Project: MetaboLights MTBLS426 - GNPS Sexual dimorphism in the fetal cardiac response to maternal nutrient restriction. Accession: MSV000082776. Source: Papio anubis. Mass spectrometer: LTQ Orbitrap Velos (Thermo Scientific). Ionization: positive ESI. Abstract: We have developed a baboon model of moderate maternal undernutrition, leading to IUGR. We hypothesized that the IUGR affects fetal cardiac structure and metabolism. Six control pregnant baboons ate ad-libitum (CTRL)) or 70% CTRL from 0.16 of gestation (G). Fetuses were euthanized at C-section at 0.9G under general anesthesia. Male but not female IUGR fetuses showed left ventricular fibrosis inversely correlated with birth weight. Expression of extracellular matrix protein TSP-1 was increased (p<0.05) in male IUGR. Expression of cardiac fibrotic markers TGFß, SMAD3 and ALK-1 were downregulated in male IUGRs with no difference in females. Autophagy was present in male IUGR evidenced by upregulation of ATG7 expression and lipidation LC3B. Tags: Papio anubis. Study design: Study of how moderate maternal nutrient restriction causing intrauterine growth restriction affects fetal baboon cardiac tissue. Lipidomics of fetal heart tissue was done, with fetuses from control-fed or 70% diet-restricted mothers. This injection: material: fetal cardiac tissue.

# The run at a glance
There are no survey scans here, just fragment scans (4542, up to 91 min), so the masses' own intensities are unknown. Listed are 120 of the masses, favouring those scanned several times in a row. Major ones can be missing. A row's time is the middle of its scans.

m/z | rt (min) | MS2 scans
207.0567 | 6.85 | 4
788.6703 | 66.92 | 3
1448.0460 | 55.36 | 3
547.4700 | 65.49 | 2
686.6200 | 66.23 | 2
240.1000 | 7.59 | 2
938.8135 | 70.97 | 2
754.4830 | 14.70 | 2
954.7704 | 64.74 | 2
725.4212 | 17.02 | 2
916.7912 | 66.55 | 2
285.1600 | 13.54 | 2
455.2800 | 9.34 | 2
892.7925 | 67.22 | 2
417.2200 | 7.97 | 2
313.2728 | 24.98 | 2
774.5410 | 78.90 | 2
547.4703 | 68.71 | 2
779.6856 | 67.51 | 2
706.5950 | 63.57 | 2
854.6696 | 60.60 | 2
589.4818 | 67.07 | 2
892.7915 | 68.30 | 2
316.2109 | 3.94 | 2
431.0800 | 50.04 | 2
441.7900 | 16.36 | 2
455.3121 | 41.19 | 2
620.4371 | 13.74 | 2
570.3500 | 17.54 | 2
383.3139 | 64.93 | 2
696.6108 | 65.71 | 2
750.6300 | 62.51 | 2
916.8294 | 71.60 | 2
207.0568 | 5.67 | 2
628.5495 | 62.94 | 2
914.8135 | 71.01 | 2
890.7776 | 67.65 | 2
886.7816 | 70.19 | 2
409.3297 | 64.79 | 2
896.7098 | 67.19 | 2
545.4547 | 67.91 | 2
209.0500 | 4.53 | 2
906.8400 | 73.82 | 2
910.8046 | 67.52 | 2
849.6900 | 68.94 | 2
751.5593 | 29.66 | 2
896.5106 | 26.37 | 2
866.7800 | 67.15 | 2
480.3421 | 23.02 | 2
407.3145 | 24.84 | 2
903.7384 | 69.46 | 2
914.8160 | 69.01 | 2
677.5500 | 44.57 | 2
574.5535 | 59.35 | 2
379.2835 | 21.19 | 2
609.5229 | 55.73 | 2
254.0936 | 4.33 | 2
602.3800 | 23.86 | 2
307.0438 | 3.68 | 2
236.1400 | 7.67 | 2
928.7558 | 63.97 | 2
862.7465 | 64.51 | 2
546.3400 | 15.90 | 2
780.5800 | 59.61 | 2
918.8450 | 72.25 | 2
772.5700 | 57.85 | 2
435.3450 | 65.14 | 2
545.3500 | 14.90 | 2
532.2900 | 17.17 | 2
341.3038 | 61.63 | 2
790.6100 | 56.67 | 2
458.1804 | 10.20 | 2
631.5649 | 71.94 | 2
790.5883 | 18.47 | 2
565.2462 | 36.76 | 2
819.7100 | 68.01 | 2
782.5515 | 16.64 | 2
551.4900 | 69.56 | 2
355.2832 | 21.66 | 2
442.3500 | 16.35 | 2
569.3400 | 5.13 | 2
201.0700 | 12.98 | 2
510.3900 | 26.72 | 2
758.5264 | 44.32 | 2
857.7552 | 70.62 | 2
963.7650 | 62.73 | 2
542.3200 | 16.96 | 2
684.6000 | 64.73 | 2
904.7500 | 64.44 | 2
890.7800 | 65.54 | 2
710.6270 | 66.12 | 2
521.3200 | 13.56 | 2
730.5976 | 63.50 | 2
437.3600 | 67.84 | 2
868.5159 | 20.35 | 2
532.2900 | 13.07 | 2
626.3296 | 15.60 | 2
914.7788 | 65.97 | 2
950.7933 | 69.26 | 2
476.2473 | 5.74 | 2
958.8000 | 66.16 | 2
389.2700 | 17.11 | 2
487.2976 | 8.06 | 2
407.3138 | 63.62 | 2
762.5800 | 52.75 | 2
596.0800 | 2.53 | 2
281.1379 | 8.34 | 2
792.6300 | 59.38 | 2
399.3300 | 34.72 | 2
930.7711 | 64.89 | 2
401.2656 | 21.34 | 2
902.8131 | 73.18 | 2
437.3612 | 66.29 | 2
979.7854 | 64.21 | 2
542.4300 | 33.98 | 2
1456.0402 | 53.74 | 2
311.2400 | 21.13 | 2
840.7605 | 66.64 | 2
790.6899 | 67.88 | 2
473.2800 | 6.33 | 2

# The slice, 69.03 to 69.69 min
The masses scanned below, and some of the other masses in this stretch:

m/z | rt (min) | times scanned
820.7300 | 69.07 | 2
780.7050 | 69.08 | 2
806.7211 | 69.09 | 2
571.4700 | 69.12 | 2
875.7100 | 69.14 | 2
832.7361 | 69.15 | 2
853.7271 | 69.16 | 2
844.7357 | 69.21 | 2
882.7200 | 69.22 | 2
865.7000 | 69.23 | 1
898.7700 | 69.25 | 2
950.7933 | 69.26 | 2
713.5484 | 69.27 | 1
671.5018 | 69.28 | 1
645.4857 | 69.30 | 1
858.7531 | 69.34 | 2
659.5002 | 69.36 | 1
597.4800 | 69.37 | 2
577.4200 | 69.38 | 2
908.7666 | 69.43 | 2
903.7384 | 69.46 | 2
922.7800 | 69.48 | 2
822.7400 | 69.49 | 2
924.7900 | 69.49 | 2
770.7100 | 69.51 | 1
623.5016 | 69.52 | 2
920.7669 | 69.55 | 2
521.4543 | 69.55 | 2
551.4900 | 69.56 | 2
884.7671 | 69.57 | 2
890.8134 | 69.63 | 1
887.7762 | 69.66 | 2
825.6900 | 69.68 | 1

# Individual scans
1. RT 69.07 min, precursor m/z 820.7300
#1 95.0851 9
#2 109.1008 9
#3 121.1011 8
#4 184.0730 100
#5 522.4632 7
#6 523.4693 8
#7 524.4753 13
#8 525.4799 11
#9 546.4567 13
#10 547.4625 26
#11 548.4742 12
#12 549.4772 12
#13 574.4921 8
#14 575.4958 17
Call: Small ions: 121.1011 C9H13+, 109.1008 C8H13+, 95.0851 C7H11+.

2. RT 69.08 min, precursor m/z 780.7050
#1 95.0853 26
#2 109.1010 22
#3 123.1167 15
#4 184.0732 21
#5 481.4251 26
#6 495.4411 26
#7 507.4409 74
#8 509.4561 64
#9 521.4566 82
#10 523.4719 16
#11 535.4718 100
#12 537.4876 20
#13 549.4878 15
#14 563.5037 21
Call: [M+NH4]+ of TG 45:1, C48H90O6 (rule-based lipid annotation). Sum composition; the individual chains are not resolved.
Fragment ions:
- 95.0853 C7H11+
- 109.1010 C8H13+
- 123.1167 C9H15+
- 481.4251 C30H57O4+
- 495.4411 C31H59O4+
- 507.4409 C32H59O4+
- 509.4561 C32H61O4+
- 521.4566 C33H61O4+
- 523.4719 C33H63O4+
- 535.4718 C34H63O4+
- 537.4876 C34H65O4+
- 549.4878 C35H65O4+
- 563.5037 C36H67O4+

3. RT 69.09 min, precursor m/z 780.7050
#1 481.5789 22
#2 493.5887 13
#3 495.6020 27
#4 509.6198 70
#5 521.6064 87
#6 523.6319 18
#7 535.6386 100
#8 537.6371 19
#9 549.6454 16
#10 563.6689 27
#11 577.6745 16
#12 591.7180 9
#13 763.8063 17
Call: The ion is C48H94NO6+. This scan alone may not settle the call.

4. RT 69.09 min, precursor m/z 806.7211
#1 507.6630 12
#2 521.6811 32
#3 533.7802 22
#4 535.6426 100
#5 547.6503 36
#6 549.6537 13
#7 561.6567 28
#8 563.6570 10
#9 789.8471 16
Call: The ion is C50H96NO6+. This scan alone may not settle the call.

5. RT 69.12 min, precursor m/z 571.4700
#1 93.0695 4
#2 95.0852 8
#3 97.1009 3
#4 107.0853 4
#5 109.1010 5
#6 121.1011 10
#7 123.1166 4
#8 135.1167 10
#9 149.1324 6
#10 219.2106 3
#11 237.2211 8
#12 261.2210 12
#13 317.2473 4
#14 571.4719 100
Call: C37H63O4+; most likely C37H64O5 as [M+H-H2O]+. No structure assigned. Likely class: Glycerolipids.
Fragment ions:
- 93.0695 C7H9+
- 95.0852 C7H11+
- 97.1009 C7H13+
- 107.0853 C8H11+
- 109.1010 C8H13+
- 121.1011 C9H13+
- 123.1166 C9H15+
- 135.1167 C10H15+
- 149.1324 C11H17+
- 219.2106 C16H27+
- 237.2211 C16H29O+
- 261.2210 C18H29O+
- 317.2473 C21H33O2+
- 571.4719 precursor

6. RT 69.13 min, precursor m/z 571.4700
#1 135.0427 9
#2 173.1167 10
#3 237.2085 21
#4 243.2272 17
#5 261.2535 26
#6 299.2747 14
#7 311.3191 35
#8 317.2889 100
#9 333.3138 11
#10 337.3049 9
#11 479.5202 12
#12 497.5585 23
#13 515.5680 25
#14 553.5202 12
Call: Best ion formula, uncertain: C37H63O4+. This scan alone may not settle the call. Some main peaks are unassigned, so the spectrum may be mixed.

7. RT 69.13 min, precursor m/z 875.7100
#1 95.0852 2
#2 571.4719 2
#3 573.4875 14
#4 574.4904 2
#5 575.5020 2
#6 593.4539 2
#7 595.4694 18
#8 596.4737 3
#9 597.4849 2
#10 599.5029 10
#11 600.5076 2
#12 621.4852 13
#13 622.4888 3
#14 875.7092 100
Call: Best ion formula, uncertain: C55H96NaO6+.
Fragment ions:
- 95.0852 C7H11+
- 875.7092 precursor

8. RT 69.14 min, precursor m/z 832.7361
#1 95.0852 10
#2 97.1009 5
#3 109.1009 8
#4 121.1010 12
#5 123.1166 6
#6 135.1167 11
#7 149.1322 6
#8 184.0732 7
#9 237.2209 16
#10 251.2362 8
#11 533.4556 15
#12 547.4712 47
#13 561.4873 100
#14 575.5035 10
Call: [M+NH4]+ of TG 49:3, C52H94O6 (rule-based lipid annotation).
Fragment ions:
- 95.0852 C7H11+
- 97.1009 C7H13+
- 109.1009 C8H13+
- 121.1010 C9H13+
- 123.1166 C9H15+
- 135.1167 C10H15+
- 149.1322 C11H17+
- 237.2209 C16H29O+
- 251.2362 C17H31O+
- 533.4556 C34H61O4+
- 547.4712 C35H63O4+
- 561.4873 C36H65O4+
- 575.5035 C37H67O4+

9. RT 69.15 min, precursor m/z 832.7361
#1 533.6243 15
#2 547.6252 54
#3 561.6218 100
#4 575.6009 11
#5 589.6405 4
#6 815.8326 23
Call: Best ion formula, uncertain: C52H98NO6+.

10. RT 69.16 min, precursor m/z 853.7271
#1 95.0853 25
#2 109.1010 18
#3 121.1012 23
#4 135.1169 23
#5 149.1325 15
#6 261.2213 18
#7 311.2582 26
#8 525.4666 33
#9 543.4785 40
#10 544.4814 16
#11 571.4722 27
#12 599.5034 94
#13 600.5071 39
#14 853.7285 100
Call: C55H97O6+; most likely C55H96O6 as [M+H]+. No structure assigned.
Fragment ions:
- 95.0853 C7H11+
- 109.1010 C8H13+
- 121.1012 C9H13+
- 135.1169 C10H15+
- 149.1325 C11H17+
- 261.2213 C18H29O+
- 311.2582 C19H35O3+
- 525.4666 C36H61O2+
- 543.4785 C36H63O3+
- 571.4722 C37H63O4+
- 599.5034 C39H67O4+
- 853.7285 precursor

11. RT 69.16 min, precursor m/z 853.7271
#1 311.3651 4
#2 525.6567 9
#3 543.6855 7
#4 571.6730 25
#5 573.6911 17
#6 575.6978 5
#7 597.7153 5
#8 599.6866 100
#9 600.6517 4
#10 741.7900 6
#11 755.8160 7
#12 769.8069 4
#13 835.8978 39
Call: Best ion formula, uncertain: C55H97O6+. This scan alone may not settle the call.

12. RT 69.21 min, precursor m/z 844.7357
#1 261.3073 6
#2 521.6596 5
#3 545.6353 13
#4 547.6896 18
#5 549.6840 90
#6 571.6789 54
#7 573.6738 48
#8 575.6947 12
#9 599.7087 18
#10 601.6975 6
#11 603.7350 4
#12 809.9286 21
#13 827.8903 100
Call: The ion is C53H98NO6+. This scan alone may not settle the call.

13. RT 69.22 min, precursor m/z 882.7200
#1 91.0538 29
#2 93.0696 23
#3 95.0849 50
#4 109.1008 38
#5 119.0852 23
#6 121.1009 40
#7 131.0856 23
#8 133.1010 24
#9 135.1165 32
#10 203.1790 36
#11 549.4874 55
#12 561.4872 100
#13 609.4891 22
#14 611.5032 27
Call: Small ions: 135.1165 C10H15+, 133.1010 C10H13+, 131.0856 C10H11+, 121.1009 C9H13+, 119.0852 C9H11+, 109.1008 C8H13+, 95.0849 C7H11+, 93.0696 C7H9+, 91.0538 C7H7+. Often a marker: 91.0538 (benzyl or tropylium); isomers are possible.

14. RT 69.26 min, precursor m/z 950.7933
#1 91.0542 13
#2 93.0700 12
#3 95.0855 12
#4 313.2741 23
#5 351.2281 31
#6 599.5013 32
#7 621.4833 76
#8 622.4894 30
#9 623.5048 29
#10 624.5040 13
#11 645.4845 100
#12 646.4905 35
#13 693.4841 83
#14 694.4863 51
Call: Small ions: 95.0855 C7H11+, 93.0700 C7H9+, 91.0542 C7H7+.

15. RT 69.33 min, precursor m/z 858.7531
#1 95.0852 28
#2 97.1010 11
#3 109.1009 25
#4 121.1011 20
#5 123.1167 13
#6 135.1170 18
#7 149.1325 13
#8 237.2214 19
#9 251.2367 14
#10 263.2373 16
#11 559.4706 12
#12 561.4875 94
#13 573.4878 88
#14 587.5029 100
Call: [M+NH4]+ of TG 51:4, C54H96O6 (rule-based lipid annotation).
Fragment ions:
- 95.0852 C7H11+
- 97.1010 C7H13+
- 109.1009 C8H13+
- 121.1011 C9H13+
- 123.1167 C9H15+
- 135.1170 C10H15+
- 149.1325 C11H17+
- 237.2214 C16H29O+
- 251.2367 C17H31O+
- 263.2373 C18H31O+
- 559.4706 C36H63O4+
- 561.4875 C36H65O4+
- 573.4878 C37H65O4+
- 587.5029 C38H67O4+

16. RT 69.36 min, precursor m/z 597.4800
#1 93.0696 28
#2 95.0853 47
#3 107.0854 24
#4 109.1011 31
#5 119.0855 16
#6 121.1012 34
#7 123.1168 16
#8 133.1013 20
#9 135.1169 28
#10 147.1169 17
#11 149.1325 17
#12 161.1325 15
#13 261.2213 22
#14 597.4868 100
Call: Small ions: 161.1325 C12H17+, 149.1325 C11H17+, 147.1169 C11H15+, 135.1169 C10H15+, 133.1013 C10H13+, 123.1168 C9H15+, 121.1012 C9H13+, 119.0855 C9H11+, 109.1011 C8H13+, 107.0854 C8H11+, 95.0853 C7H11+, 93.0696 C7H9+. Candidate ion formulas, none certain: C34H65N2O6+, score 0.11.

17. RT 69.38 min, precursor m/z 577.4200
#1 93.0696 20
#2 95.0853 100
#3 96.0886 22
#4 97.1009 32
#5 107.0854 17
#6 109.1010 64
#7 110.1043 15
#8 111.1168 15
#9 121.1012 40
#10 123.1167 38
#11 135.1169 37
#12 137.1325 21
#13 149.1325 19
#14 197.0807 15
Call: Best ion formula, uncertain: C38H57O4+. This scan alone may not settle the call.
Fragment ions:
- 93.0696 C7H9+
- 95.0853 C7H11+
- 97.1009 C7H13+
- 107.0854 C8H11+
- 109.1010 C8H13+
- 111.1168 C8H15+
- 121.1012 C9H13+
- 123.1167 C9H15+
- 135.1169 C10H15+
- 137.1325 C10H17+
- 149.1325 C11H17+
- 197.0807 C10H13O4+

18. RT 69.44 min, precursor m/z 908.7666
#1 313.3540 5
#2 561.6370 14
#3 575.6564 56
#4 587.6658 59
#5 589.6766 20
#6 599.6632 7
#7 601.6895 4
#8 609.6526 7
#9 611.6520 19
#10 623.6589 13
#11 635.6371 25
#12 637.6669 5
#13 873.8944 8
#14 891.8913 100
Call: Best ion formula, uncertain: C58H102NO6+.

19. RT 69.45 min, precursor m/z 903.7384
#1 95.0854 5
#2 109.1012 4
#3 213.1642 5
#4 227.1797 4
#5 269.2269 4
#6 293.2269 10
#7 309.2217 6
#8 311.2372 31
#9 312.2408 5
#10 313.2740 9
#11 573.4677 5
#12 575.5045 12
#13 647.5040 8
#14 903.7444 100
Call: Best ion formula, uncertain: C59H99O6+.
Fragment ions:
- 95.0854 C7H11+
- 109.1012 C8H13+
- 213.1642 C16H21+
- 227.1797 C17H23+
- 269.2269 C20H29+
- 293.2269 C22H29+
- 309.2217 C22H29O+
- 311.2372 C22H31O+
- 313.2740 C19H37O3+
- 573.4677 C40H61O2+
- 575.5045 C37H67O4+
- 647.5040 C43H67O4+
- 903.7444 precursor

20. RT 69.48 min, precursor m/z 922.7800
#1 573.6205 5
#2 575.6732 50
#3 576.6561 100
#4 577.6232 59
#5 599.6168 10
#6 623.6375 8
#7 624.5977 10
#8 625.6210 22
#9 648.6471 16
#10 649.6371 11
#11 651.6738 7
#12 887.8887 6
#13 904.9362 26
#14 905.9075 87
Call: Best ion formula, uncertain: C59H102NO6+. What was isolated is the M+2 isotope of that ion.

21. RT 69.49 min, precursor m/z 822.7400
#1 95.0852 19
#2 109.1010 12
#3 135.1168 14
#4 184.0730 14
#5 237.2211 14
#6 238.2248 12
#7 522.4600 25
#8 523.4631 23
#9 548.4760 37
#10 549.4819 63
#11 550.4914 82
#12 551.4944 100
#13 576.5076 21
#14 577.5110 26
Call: Best ion formula, uncertain: C51H98NO6+. What was isolated is the M+2 isotope of that ion.

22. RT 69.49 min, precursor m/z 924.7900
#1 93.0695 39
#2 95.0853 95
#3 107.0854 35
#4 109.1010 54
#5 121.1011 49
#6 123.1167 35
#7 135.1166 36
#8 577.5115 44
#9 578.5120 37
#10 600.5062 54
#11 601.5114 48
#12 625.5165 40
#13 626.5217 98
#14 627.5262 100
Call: Small ions: 135.1166 C10H15+, 123.1167 C9H15+, 121.1011 C9H13+, 109.1010 C8H13+, 107.0854 C8H11+, 95.0853 C7H11+, 93.0695 C7H9+.

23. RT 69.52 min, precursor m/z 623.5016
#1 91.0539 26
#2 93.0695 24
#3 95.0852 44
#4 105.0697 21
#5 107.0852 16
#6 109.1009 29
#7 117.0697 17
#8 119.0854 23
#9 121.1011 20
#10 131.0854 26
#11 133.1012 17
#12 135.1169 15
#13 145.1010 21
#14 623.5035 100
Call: The ion is C41H67O4+. Likely class: Glycerolipids.
Fragment ions:
- 91.0539 C7H7+
- 93.0695 C7H9+
- 95.0852 C7H11+
- 105.0697 C8H9+
- 107.0852 C8H11+
- 109.1009 C8H13+
- 117.0697 C9H9+
- 119.0854 C9H11+
- 121.1011 C9H13+
- 131.0854 C10H11+
- 133.1012 C10H13+
- 135.1169 C10H15+
- 145.1010 C11H13+
- 623.5035 precursor

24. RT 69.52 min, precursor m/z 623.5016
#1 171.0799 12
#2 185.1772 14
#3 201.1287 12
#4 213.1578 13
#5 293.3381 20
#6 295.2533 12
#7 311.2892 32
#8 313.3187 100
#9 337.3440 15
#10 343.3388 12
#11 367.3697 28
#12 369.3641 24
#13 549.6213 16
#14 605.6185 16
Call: The ion is C41H67O4+. This scan alone may not settle the call. Some main peaks are unassigned, so the spectrum may be mixed.

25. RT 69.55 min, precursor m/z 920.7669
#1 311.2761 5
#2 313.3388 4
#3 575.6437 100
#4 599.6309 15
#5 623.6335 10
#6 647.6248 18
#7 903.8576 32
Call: Best ion formula, uncertain: C59H102NO6+.

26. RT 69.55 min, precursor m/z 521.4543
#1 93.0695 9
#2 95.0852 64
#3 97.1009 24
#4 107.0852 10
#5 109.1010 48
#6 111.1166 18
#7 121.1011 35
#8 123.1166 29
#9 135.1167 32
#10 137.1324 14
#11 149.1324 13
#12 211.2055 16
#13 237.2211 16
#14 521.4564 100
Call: The ion is C33H61O4+. Likely class: Glycerolipids.
Fragment ions:
- 93.0695 C7H9+
- 95.0852 C7H11+
- 97.1009 C7H13+
- 107.0852 C8H11+
- 109.1010 C8H13+
- 111.1166 C8H15+
- 121.1011 C9H13+
- 123.1166 C9H15+
- 135.1167 C10H15+
- 137.1324 C10H17+
- 149.1324 C11H17+
- 211.2055 C14H27O+
- 237.2211 C16H29O+
- 521.4564 precursor

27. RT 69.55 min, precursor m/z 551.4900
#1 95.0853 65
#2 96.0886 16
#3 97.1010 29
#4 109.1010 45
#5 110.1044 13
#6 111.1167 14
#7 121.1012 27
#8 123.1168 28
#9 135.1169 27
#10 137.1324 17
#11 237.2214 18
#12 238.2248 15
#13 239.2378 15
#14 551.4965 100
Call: Small ions: 137.1324 C10H17+, 135.1169 C10H15+, 123.1168 C9H15+, 121.1012 C9H13+, 111.1167 C8H15+, 109.1010 C8H13+, 97.1010 C7H13+, 95.0853 C7H11+. Candidate ion formulas, none certain: C37H63N2O+, score 0.10.

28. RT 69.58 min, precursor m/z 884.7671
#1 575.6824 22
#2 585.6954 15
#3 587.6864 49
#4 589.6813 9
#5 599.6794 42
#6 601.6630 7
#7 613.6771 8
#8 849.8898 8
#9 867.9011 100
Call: Best ion formula, uncertain: C56H102NO6+.

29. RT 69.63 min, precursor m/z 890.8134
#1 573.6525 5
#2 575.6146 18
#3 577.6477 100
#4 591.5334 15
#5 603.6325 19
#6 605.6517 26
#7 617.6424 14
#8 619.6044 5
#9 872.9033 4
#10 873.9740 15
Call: The ion is C56H108NO6+.

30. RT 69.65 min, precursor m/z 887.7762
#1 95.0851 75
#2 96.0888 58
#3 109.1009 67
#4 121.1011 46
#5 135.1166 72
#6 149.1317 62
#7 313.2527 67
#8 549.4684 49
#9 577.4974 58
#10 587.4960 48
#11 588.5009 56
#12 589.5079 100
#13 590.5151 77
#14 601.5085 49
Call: Best ion formula, uncertain: C55H103N2O6+. This ion alone may not settle the call.
Fragment ions:
- 95.0851 C7H11+
- 109.1009 C8H13+
- 121.1011 C9H13+
- 135.1166 C10H15+
- 149.1317 C11H17+
- 313.2527 C22H33O+
- 587.4960 C33H67N2O6+
- 588.5009 C37H66NO4+
- 589.5079 C37H67NO4+•
- 590.5151 C37H68NO4+
- 601.5085 C38H67NO4+•

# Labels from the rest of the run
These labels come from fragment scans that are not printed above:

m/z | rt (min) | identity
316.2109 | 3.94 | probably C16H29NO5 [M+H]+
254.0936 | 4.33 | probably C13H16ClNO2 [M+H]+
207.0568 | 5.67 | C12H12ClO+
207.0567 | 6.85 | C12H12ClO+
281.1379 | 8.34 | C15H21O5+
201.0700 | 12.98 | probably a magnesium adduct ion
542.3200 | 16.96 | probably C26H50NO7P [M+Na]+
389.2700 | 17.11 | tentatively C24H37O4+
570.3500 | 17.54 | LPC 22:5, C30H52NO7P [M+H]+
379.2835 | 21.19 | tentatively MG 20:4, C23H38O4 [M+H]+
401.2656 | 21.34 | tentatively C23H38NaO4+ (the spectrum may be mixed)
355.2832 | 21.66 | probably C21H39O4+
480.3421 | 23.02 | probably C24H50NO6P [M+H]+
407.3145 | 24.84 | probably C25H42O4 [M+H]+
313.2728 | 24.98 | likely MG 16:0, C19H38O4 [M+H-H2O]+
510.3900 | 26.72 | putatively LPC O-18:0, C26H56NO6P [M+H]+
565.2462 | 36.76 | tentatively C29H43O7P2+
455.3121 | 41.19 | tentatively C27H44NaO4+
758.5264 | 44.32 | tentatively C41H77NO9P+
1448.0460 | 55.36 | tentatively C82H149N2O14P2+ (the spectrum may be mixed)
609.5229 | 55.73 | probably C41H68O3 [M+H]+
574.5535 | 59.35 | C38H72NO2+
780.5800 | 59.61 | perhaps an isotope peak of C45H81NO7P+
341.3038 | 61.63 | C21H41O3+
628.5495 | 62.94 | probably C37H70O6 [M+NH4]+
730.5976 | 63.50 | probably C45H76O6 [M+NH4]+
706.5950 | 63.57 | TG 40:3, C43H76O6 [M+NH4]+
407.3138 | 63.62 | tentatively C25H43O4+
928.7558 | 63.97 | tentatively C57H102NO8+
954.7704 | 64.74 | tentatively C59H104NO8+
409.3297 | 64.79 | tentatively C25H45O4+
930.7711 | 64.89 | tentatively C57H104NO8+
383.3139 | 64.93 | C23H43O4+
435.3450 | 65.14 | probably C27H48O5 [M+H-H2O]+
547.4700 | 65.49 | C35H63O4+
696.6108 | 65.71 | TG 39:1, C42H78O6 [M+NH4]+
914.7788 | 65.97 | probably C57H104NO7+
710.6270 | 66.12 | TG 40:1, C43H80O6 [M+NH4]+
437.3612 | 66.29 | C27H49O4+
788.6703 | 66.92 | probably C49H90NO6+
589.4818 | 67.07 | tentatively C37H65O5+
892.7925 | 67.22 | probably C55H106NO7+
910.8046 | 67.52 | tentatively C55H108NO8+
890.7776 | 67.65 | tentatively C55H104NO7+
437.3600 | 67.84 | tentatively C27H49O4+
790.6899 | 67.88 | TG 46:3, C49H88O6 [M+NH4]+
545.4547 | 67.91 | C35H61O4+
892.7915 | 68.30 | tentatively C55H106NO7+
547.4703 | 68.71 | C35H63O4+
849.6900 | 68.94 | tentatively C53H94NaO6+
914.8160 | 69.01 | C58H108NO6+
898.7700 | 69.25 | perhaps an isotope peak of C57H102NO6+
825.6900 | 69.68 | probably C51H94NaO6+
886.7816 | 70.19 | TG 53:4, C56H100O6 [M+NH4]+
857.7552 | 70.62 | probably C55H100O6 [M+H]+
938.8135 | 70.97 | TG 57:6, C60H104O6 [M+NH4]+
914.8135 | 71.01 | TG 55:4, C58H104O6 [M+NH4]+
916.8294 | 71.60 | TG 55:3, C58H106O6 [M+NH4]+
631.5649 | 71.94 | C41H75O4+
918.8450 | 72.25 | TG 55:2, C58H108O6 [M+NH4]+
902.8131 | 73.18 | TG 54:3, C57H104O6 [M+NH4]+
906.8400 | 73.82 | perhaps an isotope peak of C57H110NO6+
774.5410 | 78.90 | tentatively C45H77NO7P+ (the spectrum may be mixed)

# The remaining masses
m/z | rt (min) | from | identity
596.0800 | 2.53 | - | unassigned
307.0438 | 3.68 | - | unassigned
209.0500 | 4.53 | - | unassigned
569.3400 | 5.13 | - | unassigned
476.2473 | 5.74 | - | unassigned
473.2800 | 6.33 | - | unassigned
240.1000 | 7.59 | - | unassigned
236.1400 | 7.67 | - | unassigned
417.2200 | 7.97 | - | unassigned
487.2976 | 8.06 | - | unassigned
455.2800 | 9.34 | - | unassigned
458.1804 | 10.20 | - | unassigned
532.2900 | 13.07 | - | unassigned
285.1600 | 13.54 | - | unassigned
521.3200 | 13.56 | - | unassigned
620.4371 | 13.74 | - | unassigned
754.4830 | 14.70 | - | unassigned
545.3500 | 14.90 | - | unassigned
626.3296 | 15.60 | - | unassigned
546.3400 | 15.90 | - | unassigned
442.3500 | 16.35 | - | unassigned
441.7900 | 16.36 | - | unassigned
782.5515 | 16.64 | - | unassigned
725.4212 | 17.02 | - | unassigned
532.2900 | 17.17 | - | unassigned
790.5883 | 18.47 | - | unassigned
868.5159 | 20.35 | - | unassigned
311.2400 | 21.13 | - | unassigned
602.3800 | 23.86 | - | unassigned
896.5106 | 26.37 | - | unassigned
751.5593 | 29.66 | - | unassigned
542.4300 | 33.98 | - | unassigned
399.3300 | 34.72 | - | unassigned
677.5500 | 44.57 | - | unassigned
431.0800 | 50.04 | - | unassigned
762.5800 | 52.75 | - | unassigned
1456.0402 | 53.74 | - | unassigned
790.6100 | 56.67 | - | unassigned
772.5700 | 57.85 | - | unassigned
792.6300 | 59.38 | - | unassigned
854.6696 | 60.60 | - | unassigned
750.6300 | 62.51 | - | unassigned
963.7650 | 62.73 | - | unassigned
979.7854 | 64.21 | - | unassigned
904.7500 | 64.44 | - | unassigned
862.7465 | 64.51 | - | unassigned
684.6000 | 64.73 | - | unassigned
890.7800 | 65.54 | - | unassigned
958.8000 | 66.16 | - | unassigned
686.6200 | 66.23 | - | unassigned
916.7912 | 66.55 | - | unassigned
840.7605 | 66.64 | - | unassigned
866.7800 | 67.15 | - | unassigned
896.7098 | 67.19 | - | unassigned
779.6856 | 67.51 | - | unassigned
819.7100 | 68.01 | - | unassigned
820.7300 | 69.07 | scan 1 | unassigned
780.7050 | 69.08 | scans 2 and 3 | TG 45:1, C48H90O6 [M+NH4]+
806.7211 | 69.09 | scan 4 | probably C50H96NO6+
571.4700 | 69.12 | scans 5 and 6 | probably C37H64O5 [M+H-H2O]+
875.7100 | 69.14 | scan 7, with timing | probably [M+Na]+ of the molecule that gives 853.7271 (C55H96O6)
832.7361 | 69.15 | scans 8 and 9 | TG 49:3, C52H94O6 [M+NH4]+
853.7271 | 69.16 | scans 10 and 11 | probably C55H96O6 [M+H]+
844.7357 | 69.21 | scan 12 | probably C53H98NO6+
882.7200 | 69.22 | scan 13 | unassigned
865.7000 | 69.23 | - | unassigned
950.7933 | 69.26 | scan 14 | unassigned
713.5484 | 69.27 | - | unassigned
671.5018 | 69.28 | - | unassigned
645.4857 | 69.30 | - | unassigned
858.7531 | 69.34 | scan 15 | TG 51:4, C54H96O6 [M+NH4]+
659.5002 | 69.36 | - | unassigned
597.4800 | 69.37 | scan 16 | unassigned
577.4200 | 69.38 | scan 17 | tentatively C38H57O4+
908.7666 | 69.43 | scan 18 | tentatively C58H102NO6+
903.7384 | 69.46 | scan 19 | tentatively C59H99O6+
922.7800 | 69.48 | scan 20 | perhaps an isotope peak of C59H102NO6+
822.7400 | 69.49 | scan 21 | perhaps an isotope peak of C51H98NO6+
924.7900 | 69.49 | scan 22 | unassigned
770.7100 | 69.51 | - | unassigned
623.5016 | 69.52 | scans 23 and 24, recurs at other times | C41H67O4+ (perhaps background, or a peak's tail)
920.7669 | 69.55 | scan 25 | tentatively C59H102NO6+
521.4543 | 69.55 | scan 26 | C33H61O4+
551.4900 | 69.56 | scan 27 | unassigned
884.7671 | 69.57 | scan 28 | tentatively C56H102NO6+
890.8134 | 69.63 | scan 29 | probably C56H108NO6+
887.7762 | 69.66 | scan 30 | tentatively C55H103N2O6+

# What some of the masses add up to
- At 69.16 min, 2 masses probably come from one molecule, C55H96O6: 853.7271 [M+H]+ and 875.7100 [M+Na]+.